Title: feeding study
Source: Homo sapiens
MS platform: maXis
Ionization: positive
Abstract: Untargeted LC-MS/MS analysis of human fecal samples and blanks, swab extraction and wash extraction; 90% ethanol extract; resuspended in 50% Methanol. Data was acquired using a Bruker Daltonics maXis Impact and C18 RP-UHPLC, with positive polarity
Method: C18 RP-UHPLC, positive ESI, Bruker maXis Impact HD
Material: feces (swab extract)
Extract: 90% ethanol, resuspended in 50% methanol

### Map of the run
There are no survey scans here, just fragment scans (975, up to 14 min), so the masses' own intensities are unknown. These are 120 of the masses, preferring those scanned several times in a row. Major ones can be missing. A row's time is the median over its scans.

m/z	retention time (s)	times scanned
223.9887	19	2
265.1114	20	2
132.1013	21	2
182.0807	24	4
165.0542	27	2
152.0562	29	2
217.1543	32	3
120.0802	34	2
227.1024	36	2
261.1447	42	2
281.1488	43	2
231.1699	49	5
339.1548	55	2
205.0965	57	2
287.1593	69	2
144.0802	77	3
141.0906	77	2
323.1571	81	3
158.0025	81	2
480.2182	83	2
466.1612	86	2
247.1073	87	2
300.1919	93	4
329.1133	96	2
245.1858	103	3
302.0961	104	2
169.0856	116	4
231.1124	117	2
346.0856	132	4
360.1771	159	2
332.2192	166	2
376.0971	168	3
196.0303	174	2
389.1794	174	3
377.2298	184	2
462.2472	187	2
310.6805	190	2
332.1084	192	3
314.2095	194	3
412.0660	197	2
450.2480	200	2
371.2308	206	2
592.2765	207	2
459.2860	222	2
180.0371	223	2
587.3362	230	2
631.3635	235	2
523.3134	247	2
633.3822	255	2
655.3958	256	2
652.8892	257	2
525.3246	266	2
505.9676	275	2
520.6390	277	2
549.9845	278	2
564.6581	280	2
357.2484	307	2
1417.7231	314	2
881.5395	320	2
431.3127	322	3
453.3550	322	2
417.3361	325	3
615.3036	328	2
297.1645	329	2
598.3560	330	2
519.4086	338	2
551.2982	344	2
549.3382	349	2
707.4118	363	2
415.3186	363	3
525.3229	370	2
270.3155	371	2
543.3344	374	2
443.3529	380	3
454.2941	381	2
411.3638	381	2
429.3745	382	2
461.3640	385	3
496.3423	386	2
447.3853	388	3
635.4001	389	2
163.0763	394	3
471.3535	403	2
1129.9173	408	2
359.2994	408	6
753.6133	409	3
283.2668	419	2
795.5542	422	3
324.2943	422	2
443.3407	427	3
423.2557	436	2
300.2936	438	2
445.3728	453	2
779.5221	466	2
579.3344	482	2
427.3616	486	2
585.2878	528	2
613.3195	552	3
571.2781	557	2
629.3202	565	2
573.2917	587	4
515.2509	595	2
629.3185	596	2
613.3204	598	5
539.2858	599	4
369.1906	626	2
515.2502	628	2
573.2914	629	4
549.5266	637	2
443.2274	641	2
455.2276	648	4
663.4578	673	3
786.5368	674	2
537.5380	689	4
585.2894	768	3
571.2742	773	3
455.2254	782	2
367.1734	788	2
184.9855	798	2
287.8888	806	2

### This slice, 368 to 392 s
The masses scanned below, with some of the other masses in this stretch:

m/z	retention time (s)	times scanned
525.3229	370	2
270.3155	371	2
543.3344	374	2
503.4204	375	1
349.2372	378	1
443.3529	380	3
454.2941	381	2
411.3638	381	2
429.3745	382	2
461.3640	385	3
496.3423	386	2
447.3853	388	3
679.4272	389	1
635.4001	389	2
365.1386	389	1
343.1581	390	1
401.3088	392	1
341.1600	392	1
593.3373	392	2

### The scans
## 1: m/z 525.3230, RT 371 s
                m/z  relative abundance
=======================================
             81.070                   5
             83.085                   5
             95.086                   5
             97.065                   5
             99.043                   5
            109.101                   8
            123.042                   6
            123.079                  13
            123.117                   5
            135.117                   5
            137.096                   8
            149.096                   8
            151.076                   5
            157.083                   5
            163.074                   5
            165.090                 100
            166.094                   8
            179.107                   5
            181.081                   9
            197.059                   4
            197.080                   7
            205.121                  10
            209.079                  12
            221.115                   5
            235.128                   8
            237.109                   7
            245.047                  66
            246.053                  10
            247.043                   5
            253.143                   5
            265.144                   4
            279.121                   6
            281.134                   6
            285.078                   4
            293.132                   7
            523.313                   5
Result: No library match. No formula scored well. Low-mass fragments fit 123.117 C9H15+, 95.086 C7H11+, 81.070 C6H9+.

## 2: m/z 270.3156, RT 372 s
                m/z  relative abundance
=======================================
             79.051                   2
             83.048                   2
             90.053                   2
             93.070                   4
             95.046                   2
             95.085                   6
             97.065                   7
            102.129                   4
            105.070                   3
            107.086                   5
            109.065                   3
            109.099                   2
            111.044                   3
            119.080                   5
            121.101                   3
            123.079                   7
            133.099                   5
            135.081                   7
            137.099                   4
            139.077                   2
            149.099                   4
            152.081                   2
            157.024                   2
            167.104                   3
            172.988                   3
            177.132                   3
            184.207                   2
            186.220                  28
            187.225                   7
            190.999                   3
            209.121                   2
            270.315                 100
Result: Ion formula C18H40N+; adduct and structure open.

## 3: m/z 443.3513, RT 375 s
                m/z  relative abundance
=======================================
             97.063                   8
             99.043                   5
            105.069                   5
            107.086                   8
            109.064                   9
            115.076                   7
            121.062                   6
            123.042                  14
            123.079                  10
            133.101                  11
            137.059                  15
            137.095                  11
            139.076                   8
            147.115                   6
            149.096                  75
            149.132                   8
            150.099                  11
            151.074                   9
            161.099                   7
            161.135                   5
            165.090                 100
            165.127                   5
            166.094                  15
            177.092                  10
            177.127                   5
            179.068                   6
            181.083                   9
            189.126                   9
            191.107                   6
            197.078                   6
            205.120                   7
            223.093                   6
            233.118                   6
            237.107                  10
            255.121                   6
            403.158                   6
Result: Tentative composition C29H47O3+. (p = 0.52).
Fragment ions:
m/z 97.063 C6H9O+
m/z 99.043 C5H7O2+
m/z 105.069 C8H9+
m/z 107.086 C8H11+
m/z 109.064 C7H9O+
m/z 115.076 C6H11O2+
m/z 123.042 C7H7O2+
m/z 123.079 C8H11O+
m/z 133.101 C10H13+
m/z 137.059 C8H9O2+
m/z 137.095 C9H13O+
m/z 139.076 C8H11O2+
m/z 147.115 C11H15+
m/z 149.096 C10H13O+
m/z 149.132 C11H17+
m/z 151.074 C9H11O2+
m/z 165.090 C10H13O2+
m/z 165.127 C11H17O+
m/z 177.092 C11H13O2+
m/z 177.127 C12H17O+
m/z 179.068 C10H11O3+
m/z 181.083 C10H13O3+
m/z 189.126 C13H17O+
m/z 191.107 C12H15O2+
m/z 205.120 C13H17O2+
m/z 233.118 C14H17O3+
Chance of each structure for C29H48O4 [M+H-H2O]+:
13'-carboxy-alpha-tocopherol, Cc1c(C)c2c(c(C)c1O)CCC(C)(CCCC(C)CCCC(C)CCCC(C)C(=O)O)O2: 0.12
something else: 0.88

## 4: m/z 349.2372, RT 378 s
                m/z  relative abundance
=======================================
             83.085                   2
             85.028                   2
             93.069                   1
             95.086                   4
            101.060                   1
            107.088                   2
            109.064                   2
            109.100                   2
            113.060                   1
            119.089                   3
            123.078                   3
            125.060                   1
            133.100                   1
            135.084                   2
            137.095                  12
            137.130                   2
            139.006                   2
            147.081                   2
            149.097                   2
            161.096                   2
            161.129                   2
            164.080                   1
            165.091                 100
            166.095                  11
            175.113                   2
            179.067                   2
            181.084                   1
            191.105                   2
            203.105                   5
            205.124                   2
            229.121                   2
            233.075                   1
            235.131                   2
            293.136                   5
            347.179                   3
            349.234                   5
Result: Tentatively 7'-Carboxy-alpha-chromanol, Cc1c(C)c2c(c(C)c1O)CCC(C)(CCCC(C)CCC(=O)O)O2 or a related isomer (C21H32O4, [M+H]+). (p = 0.51).
Fragment ions:
m/z 137.095 C9H13O+
m/z 165.091 C10H13O2+
m/z 203.105 C13H15O2+
m/z 349.234 precursor
Chance of each structure for C21H32O4 [M+H]+:
7'-Carboxy-alpha-chromanol, Cc1c(C)c2c(c(C)c1O)CCC(C)(CCCC(C)CCC(=O)O)O2: 0.37
something else: 0.63

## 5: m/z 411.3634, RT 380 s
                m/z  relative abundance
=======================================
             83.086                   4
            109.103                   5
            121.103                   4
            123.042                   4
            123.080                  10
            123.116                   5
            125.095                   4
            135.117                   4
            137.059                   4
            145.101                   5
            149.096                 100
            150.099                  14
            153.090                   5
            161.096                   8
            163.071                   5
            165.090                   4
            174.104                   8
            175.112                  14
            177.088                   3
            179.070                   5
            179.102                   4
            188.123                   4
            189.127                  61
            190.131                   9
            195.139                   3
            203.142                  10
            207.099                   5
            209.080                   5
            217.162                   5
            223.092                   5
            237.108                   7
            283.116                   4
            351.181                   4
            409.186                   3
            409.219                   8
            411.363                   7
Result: Likely formula C29H46O ([M+H]+, ion C29H47O+). (p = 0.75). Class: Prenol lipids.
Fragment ions:
m/z 123.080 C8H11O+
m/z 123.116 C9H15+
m/z 125.095 C8H13O+
m/z 135.117 C10H15+
m/z 145.101 C11H13+
m/z 149.096 C10H13O+
m/z 161.096 C11H13O+
m/z 175.112 C12H15O+
m/z 189.127 C13H17O+
m/z 203.142 C14H19O+
m/z 411.363 precursor
Chance of each structure:
CC(C)=CCCC(C)CCCC(C)=CCCC1(C)CCc2cc(C)c(C)c(C)c2O1 as [M+H]+: 0.09
CC(C)=CCCC(C)CCCC(C)CCCC1(C)CCc2c(C)c(O)c(C)c(C)c2O1 as [M+H-H2O]+: 0.06
CC(C)=CCCC(C)CCCC(C)=CCCC1(C)CCc2c(C)cc(C)c(C)c2O1 as [M+H]+ (in silico): 0.03
something else: 0.82

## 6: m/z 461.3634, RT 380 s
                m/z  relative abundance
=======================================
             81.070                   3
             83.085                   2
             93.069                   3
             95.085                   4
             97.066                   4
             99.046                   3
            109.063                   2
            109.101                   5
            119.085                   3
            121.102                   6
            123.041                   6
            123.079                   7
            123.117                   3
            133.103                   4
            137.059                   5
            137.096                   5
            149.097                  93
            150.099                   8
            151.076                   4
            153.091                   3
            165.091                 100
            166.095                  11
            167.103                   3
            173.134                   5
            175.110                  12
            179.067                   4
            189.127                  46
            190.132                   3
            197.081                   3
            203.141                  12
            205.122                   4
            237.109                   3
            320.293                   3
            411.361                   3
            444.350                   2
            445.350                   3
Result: Likely formula C29H48O4 ([M+H]+, ion C29H49O4+). (p = 0.70). Class: Prenol lipids.
Fragment ions:
m/z 95.085 C7H11+
m/z 97.066 C6H9O+
m/z 109.101 C8H13+
m/z 121.102 C9H13+
m/z 123.079 C8H11O+
m/z 137.059 C8H9O2+
m/z 137.096 C9H13O+
m/z 149.097 C10H13O+
m/z 165.091 C10H13O2+
m/z 175.110 C12H15O+
m/z 189.127 C13H17O+
m/z 203.141 C14H19O+

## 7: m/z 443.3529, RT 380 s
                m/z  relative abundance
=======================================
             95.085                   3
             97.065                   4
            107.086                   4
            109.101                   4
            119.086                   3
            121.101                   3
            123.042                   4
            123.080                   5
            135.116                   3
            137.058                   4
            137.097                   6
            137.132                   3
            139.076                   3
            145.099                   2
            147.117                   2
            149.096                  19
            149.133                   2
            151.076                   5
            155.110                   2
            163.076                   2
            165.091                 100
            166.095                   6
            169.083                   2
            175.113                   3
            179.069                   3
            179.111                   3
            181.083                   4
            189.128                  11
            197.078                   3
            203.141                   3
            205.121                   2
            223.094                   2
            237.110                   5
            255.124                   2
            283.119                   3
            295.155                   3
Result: Tentative composition C29H47O3+. Another ion of the same compound would help confirm this. (p = 0.68).
Fragment ions:
m/z 107.086 C8H11+
m/z 123.080 C8H11O+
m/z 137.058 C8H9O2+
m/z 137.097 C9H13O+
m/z 149.096 C10H13O+
m/z 151.076 C9H11O2+
m/z 165.091 C10H13O2+
m/z 189.128 C13H17O+

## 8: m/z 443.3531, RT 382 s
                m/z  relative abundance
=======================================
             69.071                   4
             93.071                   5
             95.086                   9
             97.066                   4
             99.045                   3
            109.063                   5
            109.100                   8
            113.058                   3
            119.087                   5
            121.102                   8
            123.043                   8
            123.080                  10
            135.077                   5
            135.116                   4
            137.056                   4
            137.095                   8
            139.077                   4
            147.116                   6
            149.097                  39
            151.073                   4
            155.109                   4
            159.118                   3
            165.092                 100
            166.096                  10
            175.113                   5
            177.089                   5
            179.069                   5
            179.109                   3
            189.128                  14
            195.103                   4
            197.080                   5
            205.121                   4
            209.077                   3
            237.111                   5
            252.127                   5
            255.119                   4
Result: Tentative composition C29H47O3+. Another ion of the same compound would help confirm this. (p = 0.57).
Fragment ions:
m/z 93.071 C7H9+
m/z 95.086 C7H11+
m/z 97.066 C6H9O+
m/z 109.063 C7H9O+
m/z 109.100 C8H13+
m/z 119.087 C9H11+
m/z 121.102 C9H13+
m/z 123.043 C7H7O2+
m/z 123.080 C8H11O+
m/z 135.116 C10H15+
m/z 137.095 C9H13O+
m/z 147.116 C11H15+
m/z 149.097 C10H13O+
m/z 165.092 C10H13O2+
m/z 175.113 C12H15O+
m/z 177.089 C11H13O2+
m/z 179.069 C10H11O3+
m/z 189.128 C13H17O+

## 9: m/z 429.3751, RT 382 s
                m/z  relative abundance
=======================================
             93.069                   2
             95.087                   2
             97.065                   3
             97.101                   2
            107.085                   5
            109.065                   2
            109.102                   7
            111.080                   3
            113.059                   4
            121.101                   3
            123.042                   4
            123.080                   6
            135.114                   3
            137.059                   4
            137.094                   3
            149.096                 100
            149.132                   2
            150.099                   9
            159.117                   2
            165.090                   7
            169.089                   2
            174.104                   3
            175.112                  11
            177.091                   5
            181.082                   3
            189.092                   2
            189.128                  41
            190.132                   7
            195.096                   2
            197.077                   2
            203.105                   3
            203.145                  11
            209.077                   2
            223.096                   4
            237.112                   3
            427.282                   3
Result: Ion formula C29H49O2+; adduct and structure open. This scan alone may not settle the call. (p = 0.98).
Fragment ions:
m/z 107.085 C8H11+
m/z 109.102 C8H13+
m/z 123.042 C7H7O2+
m/z 123.080 C8H11O+
m/z 137.059 C8H9O2+
m/z 149.096 C10H13O+
m/z 165.090 C10H13O2+
m/z 175.112 C12H15O+
m/z 177.091 C11H13O2+
m/z 189.128 C13H17O+
m/z 203.145 C14H19O+
Chance of each structure for C29H48O2 [M+H]+:
CC(C)=CCCC(C)CCCC(C)CCCC1(C)CCc2c(C)c(O)c(C)c(C)c2O1: 0.09
Cc1cc(C)c2c(c1C)OC(C)(CCCC(C)CCCC(C)CCCC1(C)CO1)CC2 (in silico): 0.05
Cc1cc(C)c2c(c1C)OC(C)(CCCC(C)CCCC(C)CCCC(C)C=O)CC2 (in silico): 0.03
something else: 0.83

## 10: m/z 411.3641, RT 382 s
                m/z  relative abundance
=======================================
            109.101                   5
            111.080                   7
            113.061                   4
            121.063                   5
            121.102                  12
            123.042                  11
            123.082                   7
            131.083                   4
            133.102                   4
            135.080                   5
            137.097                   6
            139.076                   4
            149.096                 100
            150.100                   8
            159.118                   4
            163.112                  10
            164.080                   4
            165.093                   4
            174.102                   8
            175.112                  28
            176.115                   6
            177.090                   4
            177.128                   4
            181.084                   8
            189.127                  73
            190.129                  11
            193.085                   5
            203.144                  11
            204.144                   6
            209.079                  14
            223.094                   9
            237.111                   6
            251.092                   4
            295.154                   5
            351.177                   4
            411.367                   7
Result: Tentative composition C29H47O+. Another ion of the same compound would help confirm this. (p = 0.70).
Fragment ions:
m/z 109.101 C8H13+
m/z 111.080 C7H11O+
m/z 121.063 C8H9O+
m/z 121.102 C9H13+
m/z 131.083 C10H11+
m/z 133.102 C10H13+
m/z 135.080 C9H11O+
m/z 137.097 C9H13O+
m/z 149.096 C10H13O+
m/z 163.112 C11H15O+
m/z 175.112 C12H15O+
m/z 177.128 C12H17O+
m/z 189.127 C13H17O+
m/z 203.144 C14H19O+

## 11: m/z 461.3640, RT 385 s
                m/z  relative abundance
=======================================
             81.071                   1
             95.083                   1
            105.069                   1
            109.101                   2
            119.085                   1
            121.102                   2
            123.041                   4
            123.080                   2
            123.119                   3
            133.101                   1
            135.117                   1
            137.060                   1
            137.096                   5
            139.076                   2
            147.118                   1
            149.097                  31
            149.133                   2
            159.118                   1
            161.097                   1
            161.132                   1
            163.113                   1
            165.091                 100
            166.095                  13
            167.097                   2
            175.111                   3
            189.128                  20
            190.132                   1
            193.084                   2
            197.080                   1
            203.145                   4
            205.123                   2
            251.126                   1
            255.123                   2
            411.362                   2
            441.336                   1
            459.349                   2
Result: Tentative composition C29H49O4+. (p = 0.73).
Fragment ions:
m/z 137.096 C9H13O+
m/z 149.097 C10H13O+
m/z 165.091 C10H13O2+
m/z 189.128 C13H17O+

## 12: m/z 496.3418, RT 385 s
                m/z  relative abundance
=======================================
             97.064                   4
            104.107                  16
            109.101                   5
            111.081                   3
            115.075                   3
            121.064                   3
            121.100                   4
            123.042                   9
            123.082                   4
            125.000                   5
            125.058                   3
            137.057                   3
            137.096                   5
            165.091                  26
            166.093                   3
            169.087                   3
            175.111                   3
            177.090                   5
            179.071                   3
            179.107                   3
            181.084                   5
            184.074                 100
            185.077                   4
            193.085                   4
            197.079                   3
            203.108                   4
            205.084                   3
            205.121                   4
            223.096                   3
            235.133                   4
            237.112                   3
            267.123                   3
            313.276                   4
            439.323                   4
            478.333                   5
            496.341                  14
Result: Tentative composition C24H51NO7P+. (p = 0.54).
Fragment ions:
m/z 104.107 C5H14NO+
m/z 109.101 C8H13+
m/z 121.100 C9H13+
m/z 123.042 C7H7O2+
m/z 125.000 C2H6O4P+
m/z 137.096 C9H13O+
m/z 165.091 C10H13O2+
m/z 177.090 C11H13O2+
m/z 181.084 C10H13O3+
m/z 193.085 C11H13O3+
m/z 205.121 C13H17O2+
m/z 478.333 C24H49NO6P+ (loss of H2O)
m/z 496.341 precursor

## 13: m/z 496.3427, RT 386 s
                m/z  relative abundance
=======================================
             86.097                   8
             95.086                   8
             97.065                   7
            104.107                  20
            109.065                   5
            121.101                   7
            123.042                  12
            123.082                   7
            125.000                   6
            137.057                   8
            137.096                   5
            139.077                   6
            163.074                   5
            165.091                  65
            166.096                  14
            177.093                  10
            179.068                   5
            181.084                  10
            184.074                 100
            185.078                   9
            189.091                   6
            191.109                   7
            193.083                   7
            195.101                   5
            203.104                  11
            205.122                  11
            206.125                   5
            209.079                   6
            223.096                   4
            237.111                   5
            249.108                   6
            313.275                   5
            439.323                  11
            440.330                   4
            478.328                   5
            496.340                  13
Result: Ion formula C24H51NO7P+; adduct and structure open. This scan alone may not settle the call. (p = 0.98).
Fragment ions:
m/z 86.097 C5H12N+
m/z 95.086 C7H11+
m/z 97.065 C6H9O+
m/z 104.107 C5H14NO+
m/z 109.065 C7H9O+
m/z 121.101 C9H13+
m/z 123.042 C7H7O2+
m/z 125.000 C2H6O4P+
m/z 137.096 C9H13O+
m/z 163.074 C10H11O2+
m/z 165.091 C10H13O2+
m/z 179.068 C10H11O3+
m/z 181.084 C10H13O3+
m/z 189.091 C12H13O2+
m/z 193.083 C11H13O3+
m/z 195.101 C11H15O3+
m/z 203.104 C13H15O2+
m/z 205.122 C13H17O2+
m/z 209.079 C11H13O4+
m/z 223.096 C12H15O4+
m/z 237.111 C13H17O4+
m/z 478.328 C24H49NO6P+ (loss of H2O)
m/z 496.340 precursor

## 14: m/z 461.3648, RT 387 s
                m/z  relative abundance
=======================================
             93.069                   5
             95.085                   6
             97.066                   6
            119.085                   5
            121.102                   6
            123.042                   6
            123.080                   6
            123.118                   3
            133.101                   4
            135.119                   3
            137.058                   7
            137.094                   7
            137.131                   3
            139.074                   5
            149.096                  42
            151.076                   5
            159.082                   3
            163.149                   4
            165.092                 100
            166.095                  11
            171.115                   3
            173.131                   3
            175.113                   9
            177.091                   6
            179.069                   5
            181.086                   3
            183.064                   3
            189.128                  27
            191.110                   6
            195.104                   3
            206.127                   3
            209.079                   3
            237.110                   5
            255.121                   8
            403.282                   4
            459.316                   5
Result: Tentative composition C29H49O4+. (p = 0.73).
Fragment ions:
m/z 93.069 C7H9+
m/z 95.085 C7H11+
m/z 97.066 C6H9O+
m/z 119.085 C9H11+
m/z 121.102 C9H13+
m/z 123.042 C7H7O2+
m/z 123.080 C8H11O+
m/z 133.101 C10H13+
m/z 137.058 C8H9O2+
m/z 137.094 C9H13O+
m/z 139.074 C8H11O2+
m/z 149.096 C10H13O+
m/z 151.076 C9H11O2+
m/z 165.092 C10H13O2+
m/z 175.113 C12H15O+
m/z 177.091 C11H13O2+
m/z 179.069 C10H11O3+
m/z 189.128 C13H17O+
m/z 237.110 C13H17O4+

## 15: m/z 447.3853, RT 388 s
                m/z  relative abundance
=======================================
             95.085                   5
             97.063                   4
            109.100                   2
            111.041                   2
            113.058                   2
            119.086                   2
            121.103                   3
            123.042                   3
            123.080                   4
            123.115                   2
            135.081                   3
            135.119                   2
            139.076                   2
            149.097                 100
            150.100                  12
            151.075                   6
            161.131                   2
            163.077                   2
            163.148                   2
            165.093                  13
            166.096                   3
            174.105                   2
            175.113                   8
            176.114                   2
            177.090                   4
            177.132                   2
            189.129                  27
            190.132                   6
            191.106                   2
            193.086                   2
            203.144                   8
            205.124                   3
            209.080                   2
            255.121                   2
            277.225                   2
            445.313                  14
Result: Likely formula C29H50O3 ([M+H]+, ion C29H51O3+). This scan alone may not settle the call. (p = 0.80).
Fragment ions:
m/z 95.085 C7H11+
m/z 97.063 C6H9O+
m/z 123.080 C8H11O+
m/z 149.097 C10H13O+
m/z 151.075 C9H11O2+
m/z 175.113 C12H15O+
m/z 189.129 C13H17O+
m/z 203.144 C14H19O+

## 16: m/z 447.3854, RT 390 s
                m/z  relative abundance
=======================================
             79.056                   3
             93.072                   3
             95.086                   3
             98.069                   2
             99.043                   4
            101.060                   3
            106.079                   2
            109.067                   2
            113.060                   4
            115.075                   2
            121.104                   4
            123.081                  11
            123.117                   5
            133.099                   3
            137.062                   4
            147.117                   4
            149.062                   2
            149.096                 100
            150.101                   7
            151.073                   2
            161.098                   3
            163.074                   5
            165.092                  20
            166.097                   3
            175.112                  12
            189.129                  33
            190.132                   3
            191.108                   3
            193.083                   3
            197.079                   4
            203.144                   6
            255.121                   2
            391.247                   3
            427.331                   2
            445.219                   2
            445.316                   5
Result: Likely formula C29H50O3 ([M+H]+, ion C29H51O3+). This scan alone may not settle the call. (p = 0.81).
Fragment ions:
m/z 99.043 C5H7O2+
m/z 113.060 C6H9O2+
m/z 123.081 C8H11O+
m/z 123.117 C9H15+
m/z 149.096 C10H13O+
m/z 163.074 C10H11O2+
m/z 165.092 C10H13O2+
m/z 175.112 C12H15O+
m/z 203.144 C14H19O+

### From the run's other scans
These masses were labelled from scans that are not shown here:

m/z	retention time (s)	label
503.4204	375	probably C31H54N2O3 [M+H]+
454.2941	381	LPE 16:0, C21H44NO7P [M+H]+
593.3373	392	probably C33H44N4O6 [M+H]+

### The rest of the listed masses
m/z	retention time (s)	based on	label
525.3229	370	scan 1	unlabelled
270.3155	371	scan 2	probably C18H40N+
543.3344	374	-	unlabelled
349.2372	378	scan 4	tentatively 7'-Carboxy-alpha-chromanol or an isomer, C21H32O4 [M+H]+
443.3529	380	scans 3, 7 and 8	tentatively C29H47O3+
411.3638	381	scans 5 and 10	probably C29H46O [M+H]+
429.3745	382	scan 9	probably C29H49O2+
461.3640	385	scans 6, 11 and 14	probably C29H48O4 [M+H]+
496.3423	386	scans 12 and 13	tentatively C24H51NO7P+
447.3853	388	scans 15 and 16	probably C29H50O3 [M+H]+
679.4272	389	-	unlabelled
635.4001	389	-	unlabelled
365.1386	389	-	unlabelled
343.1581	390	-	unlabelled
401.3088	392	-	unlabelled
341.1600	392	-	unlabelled